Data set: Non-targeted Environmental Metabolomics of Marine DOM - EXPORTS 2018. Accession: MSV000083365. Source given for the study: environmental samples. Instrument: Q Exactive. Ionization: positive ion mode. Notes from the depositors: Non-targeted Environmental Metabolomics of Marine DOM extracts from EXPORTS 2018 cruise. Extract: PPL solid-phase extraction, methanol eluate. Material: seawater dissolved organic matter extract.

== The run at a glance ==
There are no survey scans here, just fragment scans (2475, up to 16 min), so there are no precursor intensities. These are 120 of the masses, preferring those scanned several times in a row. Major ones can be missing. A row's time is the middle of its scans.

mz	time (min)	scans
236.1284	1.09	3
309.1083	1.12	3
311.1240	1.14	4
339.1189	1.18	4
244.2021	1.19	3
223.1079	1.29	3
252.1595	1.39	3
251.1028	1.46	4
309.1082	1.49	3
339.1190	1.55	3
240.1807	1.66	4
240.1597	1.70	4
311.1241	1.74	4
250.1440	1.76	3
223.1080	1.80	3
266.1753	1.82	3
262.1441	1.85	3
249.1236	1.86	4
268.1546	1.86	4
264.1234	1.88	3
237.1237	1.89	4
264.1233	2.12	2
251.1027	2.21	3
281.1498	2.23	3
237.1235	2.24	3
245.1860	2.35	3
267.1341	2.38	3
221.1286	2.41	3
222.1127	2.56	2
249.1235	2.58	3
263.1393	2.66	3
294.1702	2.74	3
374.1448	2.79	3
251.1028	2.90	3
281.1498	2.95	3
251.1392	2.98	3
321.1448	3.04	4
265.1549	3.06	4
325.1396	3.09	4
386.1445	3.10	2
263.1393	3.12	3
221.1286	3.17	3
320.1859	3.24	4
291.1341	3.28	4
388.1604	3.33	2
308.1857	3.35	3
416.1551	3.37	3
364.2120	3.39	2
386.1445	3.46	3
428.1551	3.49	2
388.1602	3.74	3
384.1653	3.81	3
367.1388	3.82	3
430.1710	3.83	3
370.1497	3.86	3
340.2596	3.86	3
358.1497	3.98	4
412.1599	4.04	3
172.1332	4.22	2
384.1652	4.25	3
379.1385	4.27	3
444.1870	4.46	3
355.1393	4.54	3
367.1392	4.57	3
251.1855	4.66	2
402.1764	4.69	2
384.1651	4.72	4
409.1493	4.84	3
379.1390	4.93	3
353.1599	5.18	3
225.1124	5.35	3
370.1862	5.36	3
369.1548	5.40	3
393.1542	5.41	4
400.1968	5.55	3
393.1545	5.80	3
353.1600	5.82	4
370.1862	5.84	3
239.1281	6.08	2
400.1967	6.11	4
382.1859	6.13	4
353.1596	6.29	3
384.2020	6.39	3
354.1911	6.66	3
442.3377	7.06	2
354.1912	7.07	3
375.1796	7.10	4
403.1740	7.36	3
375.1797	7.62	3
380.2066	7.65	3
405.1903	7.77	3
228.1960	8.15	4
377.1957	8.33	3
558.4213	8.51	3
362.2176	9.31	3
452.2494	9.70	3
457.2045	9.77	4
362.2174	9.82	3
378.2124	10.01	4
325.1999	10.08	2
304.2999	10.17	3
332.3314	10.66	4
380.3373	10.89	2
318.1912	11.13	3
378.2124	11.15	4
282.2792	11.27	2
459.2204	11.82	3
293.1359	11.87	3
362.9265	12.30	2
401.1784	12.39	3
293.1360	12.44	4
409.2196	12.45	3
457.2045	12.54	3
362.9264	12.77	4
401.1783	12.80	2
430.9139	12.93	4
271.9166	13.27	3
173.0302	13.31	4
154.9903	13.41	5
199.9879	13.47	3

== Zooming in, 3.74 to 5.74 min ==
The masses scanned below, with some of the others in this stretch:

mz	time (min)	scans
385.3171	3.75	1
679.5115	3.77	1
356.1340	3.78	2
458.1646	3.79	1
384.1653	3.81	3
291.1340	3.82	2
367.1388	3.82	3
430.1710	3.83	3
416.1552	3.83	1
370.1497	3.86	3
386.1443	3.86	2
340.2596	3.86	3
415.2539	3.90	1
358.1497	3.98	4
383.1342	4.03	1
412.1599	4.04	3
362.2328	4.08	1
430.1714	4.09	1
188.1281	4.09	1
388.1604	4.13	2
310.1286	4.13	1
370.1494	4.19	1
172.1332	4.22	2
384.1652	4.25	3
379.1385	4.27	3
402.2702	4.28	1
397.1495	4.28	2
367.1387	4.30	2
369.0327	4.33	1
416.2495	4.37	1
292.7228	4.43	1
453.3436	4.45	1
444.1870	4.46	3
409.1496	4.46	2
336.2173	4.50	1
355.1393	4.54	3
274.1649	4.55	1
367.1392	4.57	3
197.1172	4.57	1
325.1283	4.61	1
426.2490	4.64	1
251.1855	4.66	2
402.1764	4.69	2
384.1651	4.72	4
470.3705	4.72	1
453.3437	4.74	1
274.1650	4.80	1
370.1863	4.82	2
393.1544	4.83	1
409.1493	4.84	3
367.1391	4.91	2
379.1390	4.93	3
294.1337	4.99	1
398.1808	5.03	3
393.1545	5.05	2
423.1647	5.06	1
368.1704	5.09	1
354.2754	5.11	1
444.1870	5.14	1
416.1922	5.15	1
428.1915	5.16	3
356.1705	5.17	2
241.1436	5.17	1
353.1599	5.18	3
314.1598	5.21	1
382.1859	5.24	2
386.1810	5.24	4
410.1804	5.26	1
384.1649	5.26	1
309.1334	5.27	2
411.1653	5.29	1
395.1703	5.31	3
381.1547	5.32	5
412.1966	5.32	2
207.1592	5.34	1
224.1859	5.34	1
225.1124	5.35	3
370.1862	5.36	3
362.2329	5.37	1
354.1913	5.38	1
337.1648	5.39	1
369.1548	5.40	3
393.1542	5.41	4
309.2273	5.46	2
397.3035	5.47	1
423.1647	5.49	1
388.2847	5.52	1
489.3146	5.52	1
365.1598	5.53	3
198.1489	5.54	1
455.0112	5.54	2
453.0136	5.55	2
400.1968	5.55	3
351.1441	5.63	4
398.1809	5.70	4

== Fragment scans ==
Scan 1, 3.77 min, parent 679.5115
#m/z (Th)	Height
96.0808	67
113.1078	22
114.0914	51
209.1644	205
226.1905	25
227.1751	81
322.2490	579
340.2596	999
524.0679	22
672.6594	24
Tentative composition C36H67N6O6+.
Annotated peaks: 96.0808 C6H10N+ | 114.0914 C6H12NO+ | 209.1644 C12H21N2O+ | 227.1751 C12H23N2O2+ | 322.2490 C18H32N3O2+ | 340.2596 C18H34N3O3+

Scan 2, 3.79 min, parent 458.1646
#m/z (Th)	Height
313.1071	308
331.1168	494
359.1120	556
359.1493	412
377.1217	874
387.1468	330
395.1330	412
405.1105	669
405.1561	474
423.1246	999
Likely metal adduct ion.

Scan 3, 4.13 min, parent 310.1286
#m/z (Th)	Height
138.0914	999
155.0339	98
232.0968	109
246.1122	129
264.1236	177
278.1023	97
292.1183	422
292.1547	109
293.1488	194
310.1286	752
Likely formula C15H19NO6 ([M+H]+, ion C15H20NO6+).
Annotated peaks: 138.0914 C8H12NO+ | 155.0339 C7H7O4+ | 232.0968 C13H14NO3+ loss of C2H6O3 | 246.1122 C14H16NO3+ loss of CH2O2 + H2O | 264.1236 C14H18NO4+ loss of CH2O2 | 278.1023 C14H16NO5+ loss of CH4O | 292.1183 C15H18NO5+ loss of H2O | 310.1286 precursor

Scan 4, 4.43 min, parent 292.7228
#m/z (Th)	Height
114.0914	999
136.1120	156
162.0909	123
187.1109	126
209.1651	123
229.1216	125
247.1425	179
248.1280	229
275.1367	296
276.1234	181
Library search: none. Formula: undetermined.

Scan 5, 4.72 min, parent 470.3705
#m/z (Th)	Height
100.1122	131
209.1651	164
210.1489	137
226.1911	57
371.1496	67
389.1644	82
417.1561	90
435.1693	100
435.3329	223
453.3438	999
[M+NH4]+ of C24H44N4O4; best candidate, uncertain: O=C1CCCCC(=O)NCCCCCCNC(=O)CCCCC(=O)NCCCCCCN1. Likely class: Lactams.
Annotated peaks: 100.1122 C6H14N+ | 209.1651 C12H21N2O+ | 210.1489 C12H20NO2+ | 226.1911 C12H24N3O+ | 435.3329 C24H43N4O3+ loss of H2O + NH3 | 453.3438 C24H45N4O4+ loss of NH3
Chance of each structure for C24H44N4O4 [M+NH4]+: O=C1CCCCC(=O)NCCCCCCNC(=O)CCCCC(=O)NCCCCCCN1 (0.63) | not listed (0.37)

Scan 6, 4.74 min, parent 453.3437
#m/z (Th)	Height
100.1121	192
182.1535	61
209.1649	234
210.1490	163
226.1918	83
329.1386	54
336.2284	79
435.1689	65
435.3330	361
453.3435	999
Comes out with scan 5, and the two masses fit one molecule, C24H44N4O4, as [M+NH4]+ there and [M+H]+ here. So this ion is probably C24H45N4O4+.
Annotated peaks: 100.1121 C6H14N+ | 182.1535 C11H20NO+ | 209.1649 C12H21N2O+ | 210.1490 C12H20NO2+ | 226.1918 C12H24N3O+ | 336.2284 C18H30N3O3+ | 435.3330 C24H43N4O3+ loss of H2O | 453.3435 precursor

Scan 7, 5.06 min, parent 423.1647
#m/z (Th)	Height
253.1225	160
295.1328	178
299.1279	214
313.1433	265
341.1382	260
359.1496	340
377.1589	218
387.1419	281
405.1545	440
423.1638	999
Likely formula C21H26O9 ([M+H]+, ion C21H27O9+). Likely class: Prenol lipids.
Annotated peaks: 253.1225 C17H17O2+ | 295.1328 C19H19O3+ | 299.1279 C18H19O4+ | 313.1433 C19H21O4+ | 341.1382 C20H21O5+ | 359.1496 C20H23O6+ loss of CH2O2 + H2O | 377.1589 C20H25O7+ loss of CH2O2 | 405.1545 C21H25O8+ loss of H2O | 423.1638 precursor

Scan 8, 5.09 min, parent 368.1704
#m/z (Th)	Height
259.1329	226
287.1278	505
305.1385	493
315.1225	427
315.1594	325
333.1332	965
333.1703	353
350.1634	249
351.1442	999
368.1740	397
The ion is C18H26NO7+.
Annotated peaks: 259.1329 C16H19O3+ | 287.1278 C17H19O4+ | 305.1385 C17H21O5+ loss of CH5NO2 | 315.1225 C18H19O5+ loss of 2 H2O + NH3 | 333.1332 C18H21O6+ loss of H2O + NH3 | 351.1442 C18H23O7+ loss of NH3 | 368.1740 precursor

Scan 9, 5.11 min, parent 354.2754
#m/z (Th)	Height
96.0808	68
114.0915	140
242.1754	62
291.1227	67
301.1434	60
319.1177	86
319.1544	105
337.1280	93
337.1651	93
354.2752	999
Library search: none. Formula: undetermined. Fragments with one fitting formula: 114.0915 C6H12NO+, 96.0808 C6H10N+.

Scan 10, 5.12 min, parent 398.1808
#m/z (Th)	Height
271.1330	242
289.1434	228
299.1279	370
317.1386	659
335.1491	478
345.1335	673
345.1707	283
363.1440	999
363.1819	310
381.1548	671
Likely formula C19H24O8 ([M+NH4]+, ion C19H28NO8+).
Annotated peaks: 271.1330 C17H19O3+ | 289.1434 C17H21O4+ | 299.1279 C18H19O4+ | 317.1386 C18H21O5+ | 335.1491 C18H23O6+ loss of CH5NO2 | 345.1335 C19H21O6+ loss of 2 H2O + NH3 | 363.1440 C19H23O7+ loss of H2O + NH3 | 381.1548 C19H25O8+ loss of NH3

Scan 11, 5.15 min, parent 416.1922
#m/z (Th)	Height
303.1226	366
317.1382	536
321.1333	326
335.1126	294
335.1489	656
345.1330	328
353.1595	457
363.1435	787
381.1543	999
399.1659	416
Likely formula C19H26O9 ([M+NH4]+, ion C19H30NO9+).
Annotated peaks: 303.1226 C17H19O5+ | 317.1382 C18H21O5+ | 321.1333 C17H21O6+ | 335.1126 C17H19O7+ | 335.1489 C18H23O6+ | 345.1330 C19H21O6+ | 353.1595 C18H25O7+ loss of CH5NO2 | 363.1435 C19H23O7+ loss of 2 H2O + NH3 | 381.1543 C19H25O8+ loss of H2O + NH3 | 399.1659 C19H27O9+ loss of NH3

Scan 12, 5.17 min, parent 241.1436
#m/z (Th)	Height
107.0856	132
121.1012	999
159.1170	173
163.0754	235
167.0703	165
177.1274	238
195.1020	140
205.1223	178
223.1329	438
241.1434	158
Likely formula C13H20O4 ([M+H]+, ion C13H21O4+).
Annotated peaks: 107.0856 C8H11+ | 121.1012 C9H13+ | 159.1170 C12H15+ | 163.0754 C10H11O2+ | 167.0703 C9H11O3+ loss of C4H10O | 177.1274 C12H17O+ loss of CH2O2 + H2O | 195.1020 C11H15O3+ loss of C2H6O | 205.1223 C13H17O2+ loss of 2 H2O | 223.1329 C13H19O3+ loss of H2O | 241.1434 precursor

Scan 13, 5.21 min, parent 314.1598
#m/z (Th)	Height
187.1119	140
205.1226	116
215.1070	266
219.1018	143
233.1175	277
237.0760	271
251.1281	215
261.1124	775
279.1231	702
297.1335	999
Likely formula C15H20O6 ([M+NH4]+, ion C15H24NO6+).
Annotated peaks: 187.1119 C13H15O+ | 205.1226 C13H17O2+ | 215.1070 C14H15O2+ | 219.1018 C13H15O3+ | 233.1175 C14H17O3+ | 237.0760 C12H13O5+ | 251.1281 C14H19O4+ loss of CH5NO2 | 261.1124 C15H17O4+ loss of 2 H2O + NH3 | 279.1231 C15H19O5+ loss of H2O + NH3 | 297.1335 C15H21O6+ loss of NH3

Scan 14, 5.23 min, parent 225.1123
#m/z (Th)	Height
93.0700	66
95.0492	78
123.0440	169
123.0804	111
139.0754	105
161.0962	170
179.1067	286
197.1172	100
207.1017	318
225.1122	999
Likely formula C12H16O4 ([M+H]+, ion C12H17O4+).
Annotated peaks: 93.0700 C7H9+ | 95.0492 C6H7O+ | 123.0440 C7H7O2+ | 139.0754 C8H11O2+ loss of C4H6O2 | 161.0962 C11H13O+ loss of CH2O2 + H2O | 179.1067 C11H15O2+ loss of CH2O2 | 197.1172 C11H17O3+ loss of CO | 207.1017 C12H15O3+ loss of H2O | 225.1122 precursor

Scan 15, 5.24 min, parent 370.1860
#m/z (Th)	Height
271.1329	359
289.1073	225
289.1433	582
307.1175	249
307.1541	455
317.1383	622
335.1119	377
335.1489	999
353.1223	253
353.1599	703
Likely formula C18H24O7 ([M+NH4]+, ion C18H28NO7+).
Annotated peaks: 271.1329 C17H19O3+ | 289.1073 C16H17O5+ | 289.1433 C17H21O4+ | 307.1175 C16H19O6+ | 307.1541 C17H23O5+ loss of CH5NO2 | 317.1383 C18H21O5+ loss of 2 H2O + NH3 | 335.1489 C18H23O6+ loss of H2O + NH3 | 353.1599 C18H25O7+ loss of NH3

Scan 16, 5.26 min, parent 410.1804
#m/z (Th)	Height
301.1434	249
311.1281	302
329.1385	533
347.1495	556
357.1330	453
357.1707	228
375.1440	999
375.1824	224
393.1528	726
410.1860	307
Likely formula C20H24O8 ([M+NH4]+, ion C20H28NO8+).
Annotated peaks: 301.1434 C18H21O4+ | 311.1281 C19H19O4+ | 329.1385 C19H21O5+ | 347.1495 C19H23O6+ loss of CH5NO2 | 357.1330 C20H21O6+ loss of 2 H2O + NH3 | 375.1440 C20H23O7+ loss of H2O + NH3 | 410.1860 precursor

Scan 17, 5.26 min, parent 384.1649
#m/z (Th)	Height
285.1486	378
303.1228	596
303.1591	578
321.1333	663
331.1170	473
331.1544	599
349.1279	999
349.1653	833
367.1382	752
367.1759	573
Likely formula C18H22O8 ([M+NH4]+, ion C18H26NO8+).
Annotated peaks: 303.1228 C17H19O5+ | 321.1333 C17H21O6+ loss of CH5NO2 | 331.1170 C18H19O6+ loss of 2 H2O + NH3 | 349.1279 C18H21O7+ loss of H2O + NH3 | 367.1382 C18H23O8+ loss of NH3

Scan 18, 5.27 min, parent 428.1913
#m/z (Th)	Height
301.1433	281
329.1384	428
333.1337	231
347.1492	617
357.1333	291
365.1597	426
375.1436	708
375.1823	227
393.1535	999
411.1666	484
Likely formula C20H26O9 ([M+NH4]+, ion C20H30NO9+).
Annotated peaks: 301.1433 C18H21O4+ | 329.1384 C19H21O5+ | 333.1337 C18H21O6+ | 347.1492 C19H23O6+ | 357.1333 C20H21O6+ | 365.1597 C19H25O7+ loss of CH5NO2 | 375.1436 C20H23O7+ loss of 2 H2O + NH3 | 393.1535 C20H25O8+ loss of H2O + NH3

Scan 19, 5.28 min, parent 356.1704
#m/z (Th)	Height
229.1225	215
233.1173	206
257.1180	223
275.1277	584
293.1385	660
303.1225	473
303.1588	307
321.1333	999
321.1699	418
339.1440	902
Likely formula C17H22O7 ([M+NH4]+, ion C17H26NO7+).
Annotated peaks: 229.1225 C15H17O2+ | 233.1173 C14H17O3+ | 257.1180 C16H17O3+ | 275.1277 C16H19O4+ | 293.1385 C16H21O5+ loss of CH5NO2 | 303.1225 C17H19O5+ loss of 2 H2O + NH3 | 321.1333 C17H21O6+ loss of H2O + NH3 | 339.1440 C17H23O7+ loss of NH3

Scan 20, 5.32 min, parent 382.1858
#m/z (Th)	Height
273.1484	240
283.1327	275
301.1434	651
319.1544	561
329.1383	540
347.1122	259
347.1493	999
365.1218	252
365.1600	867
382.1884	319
Likely formula C19H24O7 ([M+NH4]+, ion C19H28NO7+).
Annotated peaks: 273.1484 C17H21O3+ | 283.1327 C18H19O3+ | 301.1434 C18H21O4+ | 319.1544 C18H23O5+ loss of CH5NO2 | 329.1383 C19H21O5+ loss of 2 H2O + NH3 | 347.1493 C19H23O6+ loss of H2O + NH3 | 365.1600 C19H25O7+ loss of NH3 | 382.1884 precursor

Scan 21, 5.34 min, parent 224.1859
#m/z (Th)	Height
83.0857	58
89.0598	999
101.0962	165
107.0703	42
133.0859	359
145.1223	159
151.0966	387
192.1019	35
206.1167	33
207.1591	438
Triethylene glycol monobutyl ether, CCCCOCCOCCOCCO; C10H22O4, [M+NH4]+. No standard was run. Likely class: Organooxygen compounds.
Annotated peaks: 83.0857 C6H11+ | 89.0598 C4H9O2+ (piece *CCOCCO) | 101.0962 C6H13O+ (piece *CCOCCCC) | 107.0703 C4H11O3+ (piece *OCCOCCO) | 145.1223 C8H17O2+ (piece *CCOCCOCCCC) | 151.0966 C6H15O4+ (piece *OCCOCCOCCO) | 207.1591 C10H23O4+ loss of NH3
Chance of each structure for C10H22O4 [M+NH4]+: Triethylene glycol monobutyl ether, CCCCOCCOCCOCCO (0.96) | not listed (0.04)

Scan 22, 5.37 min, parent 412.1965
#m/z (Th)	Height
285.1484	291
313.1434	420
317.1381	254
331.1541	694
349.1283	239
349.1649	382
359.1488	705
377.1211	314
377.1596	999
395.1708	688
Likely formula C20H26O8 ([M+NH4]+, ion C20H30NO8+).
Annotated peaks: 285.1484 C18H21O3+ | 313.1434 C19H21O4+ | 317.1381 C18H21O5+ | 331.1541 C19H23O5+ | 349.1283 C18H21O7+ | 349.1649 C19H25O6+ loss of CH5NO2 | 359.1488 C20H23O6+ loss of 2 H2O + NH3 | 377.1596 C20H25O7+ loss of H2O + NH3 | 395.1708 C20H27O8+ loss of NH3

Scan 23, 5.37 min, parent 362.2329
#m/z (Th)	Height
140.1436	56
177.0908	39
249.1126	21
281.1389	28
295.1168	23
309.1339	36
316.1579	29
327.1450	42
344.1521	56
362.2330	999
Tentative composition C21H32NO4+.
Annotated peaks: 140.1436 C9H18N+ | 177.0908 C11H13O2+ | 249.1126 C14H17O4+ | 362.2330 precursor

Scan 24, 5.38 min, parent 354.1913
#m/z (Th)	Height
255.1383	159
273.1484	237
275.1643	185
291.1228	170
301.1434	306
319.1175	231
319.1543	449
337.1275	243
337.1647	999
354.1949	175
The ion is C18H28NO6+.
Annotated peaks: 255.1383 C17H19O2+ | 273.1484 C17H21O3+ | 275.1643 C17H23O3+ loss of CH5NO3 | 291.1228 C16H19O5+ | 301.1434 C18H21O4+ loss of 2 H2O + NH3 | 319.1543 C18H23O5+ loss of H2O + NH3 | 337.1647 C18H25O6+ loss of NH3 | 354.1949 precursor

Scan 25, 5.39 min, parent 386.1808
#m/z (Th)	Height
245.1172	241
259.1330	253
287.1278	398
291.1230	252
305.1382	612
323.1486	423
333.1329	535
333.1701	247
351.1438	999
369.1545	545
Likely formula C18H24O8 ([M+NH4]+, ion C18H28NO8+).
Annotated peaks: 245.1172 C15H17O3+ | 259.1330 C16H19O3+ | 287.1278 C17H19O4+ | 291.1230 C16H19O5+ | 305.1382 C17H21O5+ | 323.1486 C17H23O6+ loss of CH5NO2 | 333.1329 C18H21O6+ loss of 2 H2O + NH3 | 351.1438 C18H23O7+ loss of H2O + NH3 | 369.1545 C18H25O8+ loss of NH3

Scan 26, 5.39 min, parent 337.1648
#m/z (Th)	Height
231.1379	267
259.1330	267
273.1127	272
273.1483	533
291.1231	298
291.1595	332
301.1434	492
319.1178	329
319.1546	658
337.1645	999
The ion is C18H25O6+.
Annotated peaks: 231.1379 C15H19O2+ | 259.1330 C16H19O3+ loss of C2H6O3 | 273.1127 C16H17O4+ | 273.1483 C17H21O3+ loss of CH2O2 + H2O | 291.1231 C16H19O5+ loss of C2H6O | 291.1595 C17H23O4+ loss of CH2O2 | 301.1434 C18H21O4+ loss of 2 H2O | 319.1546 C18H23O5+ loss of H2O | 337.1645 precursor

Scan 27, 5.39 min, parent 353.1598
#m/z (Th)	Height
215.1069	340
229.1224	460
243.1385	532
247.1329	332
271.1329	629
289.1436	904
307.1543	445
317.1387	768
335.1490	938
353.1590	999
The ion is C18H25O7+.
Annotated peaks: 215.1069 C14H15O2+ | 229.1224 C15H17O2+ | 243.1385 C16H19O2+ | 247.1329 C15H19O3+ | 271.1329 C17H19O3+ | 289.1436 C17H21O4+ loss of CH2O2 + H2O | 307.1543 C17H23O5+ loss of CH2O2 | 317.1387 C18H21O5+ loss of 2 H2O | 335.1490 C18H23O6+ loss of H2O | 353.1590 precursor

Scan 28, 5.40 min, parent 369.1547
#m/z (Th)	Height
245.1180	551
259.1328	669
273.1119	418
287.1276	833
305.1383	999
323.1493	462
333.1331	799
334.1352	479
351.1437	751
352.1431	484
The ion is C18H25O8+.
Annotated peaks: 245.1180 C15H17O3+ | 259.1328 C16H19O3+ | 273.1119 C16H17O4+ | 287.1276 C17H19O4+ | 305.1383 C17H21O5+ loss of CH2O2 + H2O | 323.1493 C17H23O6+ loss of CH2O2 | 333.1331 C18H21O6+ loss of 2 H2O | 351.1437 C18H23O7+ loss of H2O

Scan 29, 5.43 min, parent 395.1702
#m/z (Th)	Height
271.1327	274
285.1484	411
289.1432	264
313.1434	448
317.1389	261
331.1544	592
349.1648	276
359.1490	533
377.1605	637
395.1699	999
The ion is C20H27O8+. Likely class: Prenol lipids.
Annotated peaks: 271.1327 C17H19O3+ | 285.1484 C18H21O3+ | 289.1432 C17H21O4+ | 313.1434 C19H21O4+ | 317.1389 C18H21O5+ loss of C2H6O3 | 331.1544 C19H23O5+ loss of CH2O2 + H2O | 349.1648 C19H25O6+ loss of CH2O2 | 359.1490 C20H23O6+ loss of 2 H2O | 377.1605 C20H25O7+ loss of H2O | 395.1699 precursor

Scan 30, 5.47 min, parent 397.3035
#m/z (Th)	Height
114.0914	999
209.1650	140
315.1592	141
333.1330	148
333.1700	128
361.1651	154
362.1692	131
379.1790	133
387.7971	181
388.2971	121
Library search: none. Formula: undetermined. Fragments with one fitting formula: 114.0914 C6H12NO+.

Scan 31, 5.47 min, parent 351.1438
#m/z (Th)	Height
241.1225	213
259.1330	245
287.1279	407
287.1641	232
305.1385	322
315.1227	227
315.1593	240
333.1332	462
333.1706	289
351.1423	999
The ion is C18H23O7+.
Annotated peaks: 241.1225 C16H17O2+ | 259.1330 C16H19O3+ loss of C2H4O4 | 287.1279 C17H19O4+ loss of CH2O2 + H2O | 305.1385 C17H21O5+ loss of CH2O2 | 315.1227 C18H19O5+ loss of 2 H2O | 333.1332 C18H21O6+ loss of H2O | 351.1423 precursor

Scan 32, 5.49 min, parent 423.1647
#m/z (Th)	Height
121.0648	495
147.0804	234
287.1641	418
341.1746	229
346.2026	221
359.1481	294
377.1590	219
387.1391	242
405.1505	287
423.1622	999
Tentative composition C21H27O9+.
Annotated peaks: 121.0648 C8H9O+ | 147.0804 C10H11O+ | 287.1641 C18H23O3+ | 359.1481 C20H23O6+ loss of CH2O2 + H2O | 377.1590 C20H25O7+ loss of CH2O2 | 423.1622 precursor

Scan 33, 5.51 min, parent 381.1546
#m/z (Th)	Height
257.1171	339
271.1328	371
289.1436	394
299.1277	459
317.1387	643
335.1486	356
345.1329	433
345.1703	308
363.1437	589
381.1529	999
The ion is C19H25O8+.
Annotated peaks: 257.1171 C16H17O3+ | 271.1328 C17H19O3+ | 289.1436 C17H21O4+ loss of C2H4O4 | 299.1277 C18H19O4+ | 317.1387 C18H21O5+ loss of CH2O2 + H2O | 335.1486 C18H23O6+ loss of CH2O2 | 345.1329 C19H21O6+ loss of 2 H2O | 363.1437 C19H23O7+ loss of H2O | 381.1529 precursor

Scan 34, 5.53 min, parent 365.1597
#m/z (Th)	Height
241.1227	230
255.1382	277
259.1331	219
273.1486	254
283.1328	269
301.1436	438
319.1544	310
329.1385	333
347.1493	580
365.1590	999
The ion is C19H25O7+.
Annotated peaks: 241.1227 C16H17O2+ | 255.1382 C17H19O2+ | 259.1331 C16H19O3+ | 273.1486 C17H21O3+ loss of C2H4O4 | 283.1328 C18H19O3+ | 301.1436 C18H21O4+ loss of CH2O2 + H2O | 319.1544 C18H23O5+ loss of CH2O2 | 329.1385 C19H21O5+ loss of 2 H2O | 347.1493 C19H23O6+ loss of H2O | 365.1590 precursor

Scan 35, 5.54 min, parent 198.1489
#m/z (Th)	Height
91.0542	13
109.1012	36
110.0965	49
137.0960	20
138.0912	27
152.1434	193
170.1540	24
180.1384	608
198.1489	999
The ion is C11H20NO2+.
Annotated peaks: 109.1012 C8H13+ loss of C3H7NO2 | 110.0965 C7H12N+ loss of C4H8O2 | 138.0912 C8H12NO+ loss of C3H8O | 152.1434 C10H18N+ loss of CH2O2 | 180.1384 C11H18NO+ loss of H2O | 198.1489 precursor

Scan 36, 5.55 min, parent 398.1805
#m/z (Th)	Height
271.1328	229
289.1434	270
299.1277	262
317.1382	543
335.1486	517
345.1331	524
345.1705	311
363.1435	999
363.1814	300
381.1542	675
Likely formula C19H24O8 ([M+NH4]+, ion C19H28NO8+).
Annotated peaks: 271.1328 C17H19O3+ | 289.1434 C17H21O4+ | 299.1277 C18H19O4+ | 317.1382 C18H21O5+ | 335.1486 C18H23O6+ loss of CH5NO2 | 345.1331 C19H21O6+ loss of 2 H2O + NH3 | 363.1435 C19H23O7+ loss of H2O + NH3 | 381.1542 C19H25O8+ loss of NH3

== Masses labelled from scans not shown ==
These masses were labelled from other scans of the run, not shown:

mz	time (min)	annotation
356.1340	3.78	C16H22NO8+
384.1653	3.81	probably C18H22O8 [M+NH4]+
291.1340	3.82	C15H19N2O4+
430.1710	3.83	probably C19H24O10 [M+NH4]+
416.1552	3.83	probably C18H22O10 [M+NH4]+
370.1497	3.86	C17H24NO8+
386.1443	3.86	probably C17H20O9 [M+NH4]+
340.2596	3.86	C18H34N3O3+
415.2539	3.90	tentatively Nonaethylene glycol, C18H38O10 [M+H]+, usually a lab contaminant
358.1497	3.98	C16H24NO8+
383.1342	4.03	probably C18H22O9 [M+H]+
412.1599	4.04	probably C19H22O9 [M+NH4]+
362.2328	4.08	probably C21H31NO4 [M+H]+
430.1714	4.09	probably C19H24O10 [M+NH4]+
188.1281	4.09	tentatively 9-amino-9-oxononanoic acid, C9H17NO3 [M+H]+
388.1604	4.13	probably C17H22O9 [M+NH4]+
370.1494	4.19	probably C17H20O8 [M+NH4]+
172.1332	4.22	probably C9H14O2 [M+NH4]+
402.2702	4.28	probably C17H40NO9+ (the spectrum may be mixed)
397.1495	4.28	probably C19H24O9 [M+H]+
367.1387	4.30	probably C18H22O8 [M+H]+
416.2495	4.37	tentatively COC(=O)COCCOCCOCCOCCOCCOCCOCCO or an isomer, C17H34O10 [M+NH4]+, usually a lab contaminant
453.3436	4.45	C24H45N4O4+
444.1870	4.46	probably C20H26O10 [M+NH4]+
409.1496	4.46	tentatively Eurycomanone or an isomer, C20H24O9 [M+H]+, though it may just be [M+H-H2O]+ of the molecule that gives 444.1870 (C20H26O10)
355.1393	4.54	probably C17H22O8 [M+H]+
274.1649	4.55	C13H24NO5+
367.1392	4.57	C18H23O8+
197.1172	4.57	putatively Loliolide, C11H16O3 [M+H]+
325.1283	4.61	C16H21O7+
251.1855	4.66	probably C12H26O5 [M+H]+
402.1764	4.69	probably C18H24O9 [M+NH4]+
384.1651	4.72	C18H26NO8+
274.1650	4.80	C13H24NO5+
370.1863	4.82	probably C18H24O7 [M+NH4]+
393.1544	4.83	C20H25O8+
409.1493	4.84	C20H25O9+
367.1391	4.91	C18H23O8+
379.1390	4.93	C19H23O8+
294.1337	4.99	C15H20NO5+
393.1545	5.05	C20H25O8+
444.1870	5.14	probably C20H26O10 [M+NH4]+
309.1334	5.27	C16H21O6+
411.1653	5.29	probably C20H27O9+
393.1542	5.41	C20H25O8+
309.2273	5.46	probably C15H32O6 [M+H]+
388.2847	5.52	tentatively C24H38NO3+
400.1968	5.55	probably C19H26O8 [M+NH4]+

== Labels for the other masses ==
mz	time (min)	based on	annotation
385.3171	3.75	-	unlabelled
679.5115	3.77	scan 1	tentatively C36H67N6O6+
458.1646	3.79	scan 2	probably a metal adduct ion
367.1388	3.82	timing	probably [M+H]+ of the molecule that gives 384.1653 (C18H22O8)
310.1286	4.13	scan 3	probably C15H19NO6 [M+H]+
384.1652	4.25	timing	probably [M+NH4]+ of the molecule that gives 367.1387 (C18H22O8)
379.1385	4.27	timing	probably [M+H-H2O]+ of the molecule that gives 397.1495 (C19H24O9)
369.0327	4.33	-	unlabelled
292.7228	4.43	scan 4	unlabelled
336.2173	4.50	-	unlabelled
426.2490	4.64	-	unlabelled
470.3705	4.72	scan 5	tentatively O=C1CCCCC(=O)NCCCCCCNC(=O)CCCCC(=O)NCCCCCCN1, C24H44N4O4 [M+NH4]+, usually a lab contaminant
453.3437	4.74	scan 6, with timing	probably [M+H]+ of the molecule that gives 470.3705 (tentatively O=C1CCCCC(=O)NCCCCCCNC(=O)CCCCC(=O)NCCCCCCN1), usually a lab contaminant
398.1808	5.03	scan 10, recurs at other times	probably C19H24O8 [M+NH4]+ (perhaps background, or a peak's tail)
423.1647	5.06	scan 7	probably C21H26O9 [M+H]+
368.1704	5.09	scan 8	C18H26NO7+
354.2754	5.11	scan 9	unlabelled
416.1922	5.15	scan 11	probably C19H26O9 [M+NH4]+
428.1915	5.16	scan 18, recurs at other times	probably C20H26O9 [M+NH4]+ (perhaps background, or a peak's tail)
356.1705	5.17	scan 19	probably C17H22O7 [M+NH4]+
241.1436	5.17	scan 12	probably C13H20O4 [M+H]+
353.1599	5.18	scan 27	C18H25O7+
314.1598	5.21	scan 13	probably C15H20O6 [M+NH4]+
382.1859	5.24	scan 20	probably C19H24O7 [M+NH4]+
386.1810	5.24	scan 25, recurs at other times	probably C18H24O8 [M+NH4]+ (perhaps background, or a peak's tail)
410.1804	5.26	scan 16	probably C20H24O8 [M+NH4]+
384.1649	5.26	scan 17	probably C18H22O8 [M+NH4]+
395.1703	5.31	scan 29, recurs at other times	C20H27O8+ (perhaps background, or a peak's tail)
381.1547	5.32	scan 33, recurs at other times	C19H25O8+ (perhaps background, or a peak's tail)
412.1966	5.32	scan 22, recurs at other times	probably C20H26O8 [M+NH4]+ (perhaps background, or a peak's tail)
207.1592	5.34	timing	probably [M+H]+ of the molecule that gives 224.1859 (Triethylene glycol monobutyl ether), usually a lab contaminant
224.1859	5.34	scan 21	Triethylene glycol monobutyl ether, C10H22O4 [M+NH4]+, usually a lab contaminant
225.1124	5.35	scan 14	probably C12H16O4 [M+H]+
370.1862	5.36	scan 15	probably C18H24O7 [M+NH4]+
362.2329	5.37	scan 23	tentatively C21H32NO4+
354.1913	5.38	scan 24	C18H28NO6+
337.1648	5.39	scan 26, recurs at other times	C18H25O6+ (perhaps background, or a peak's tail)
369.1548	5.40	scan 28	C18H25O8+
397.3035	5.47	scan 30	unlabelled
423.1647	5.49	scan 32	tentatively C21H27O9+
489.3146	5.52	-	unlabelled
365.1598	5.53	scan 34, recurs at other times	C19H25O7+ (perhaps background, or a peak's tail)
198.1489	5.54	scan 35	C11H20NO2+
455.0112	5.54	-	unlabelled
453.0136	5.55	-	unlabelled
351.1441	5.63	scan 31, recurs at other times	C18H23O7+ (perhaps background, or a peak's tail)
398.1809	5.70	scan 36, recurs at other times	probably C19H24O8 [M+NH4]+ (perhaps background, or a peak's tail)

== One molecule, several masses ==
- At 3.81 min, 2 masses probably come from one molecule, C18H22O8: 384.1653 [M+NH4]+ and 367.1388 [M+H]+.
- At 4.28 min, 2 masses probably come from one molecule, C19H24O9: 397.1495 [M+H]+ and 379.1385 [M+H-H2O]+.
- At 4.30 min, 2 masses probably come from one molecule, C18H22O8: 367.1387 [M+H]+ and 384.1652 [M+NH4]+.
- At 4.72 min, 2 masses probably come from one molecule, tentatively O=C1CCCCC(=O)NCCCCCCNC(=O)CCCCC(=O)NCCCCCCN1 (C24H44N4O4), usually a lab contaminant: 470.3705 [M+NH4]+ and 453.3437 [M+H]+.
- At 5.34 min, 2 masses probably come from one molecule, Triethylene glycol monobutyl ether (C10H22O4), usually a lab contaminant: 224.1859 [M+NH4]+ and 207.1592 [M+H]+.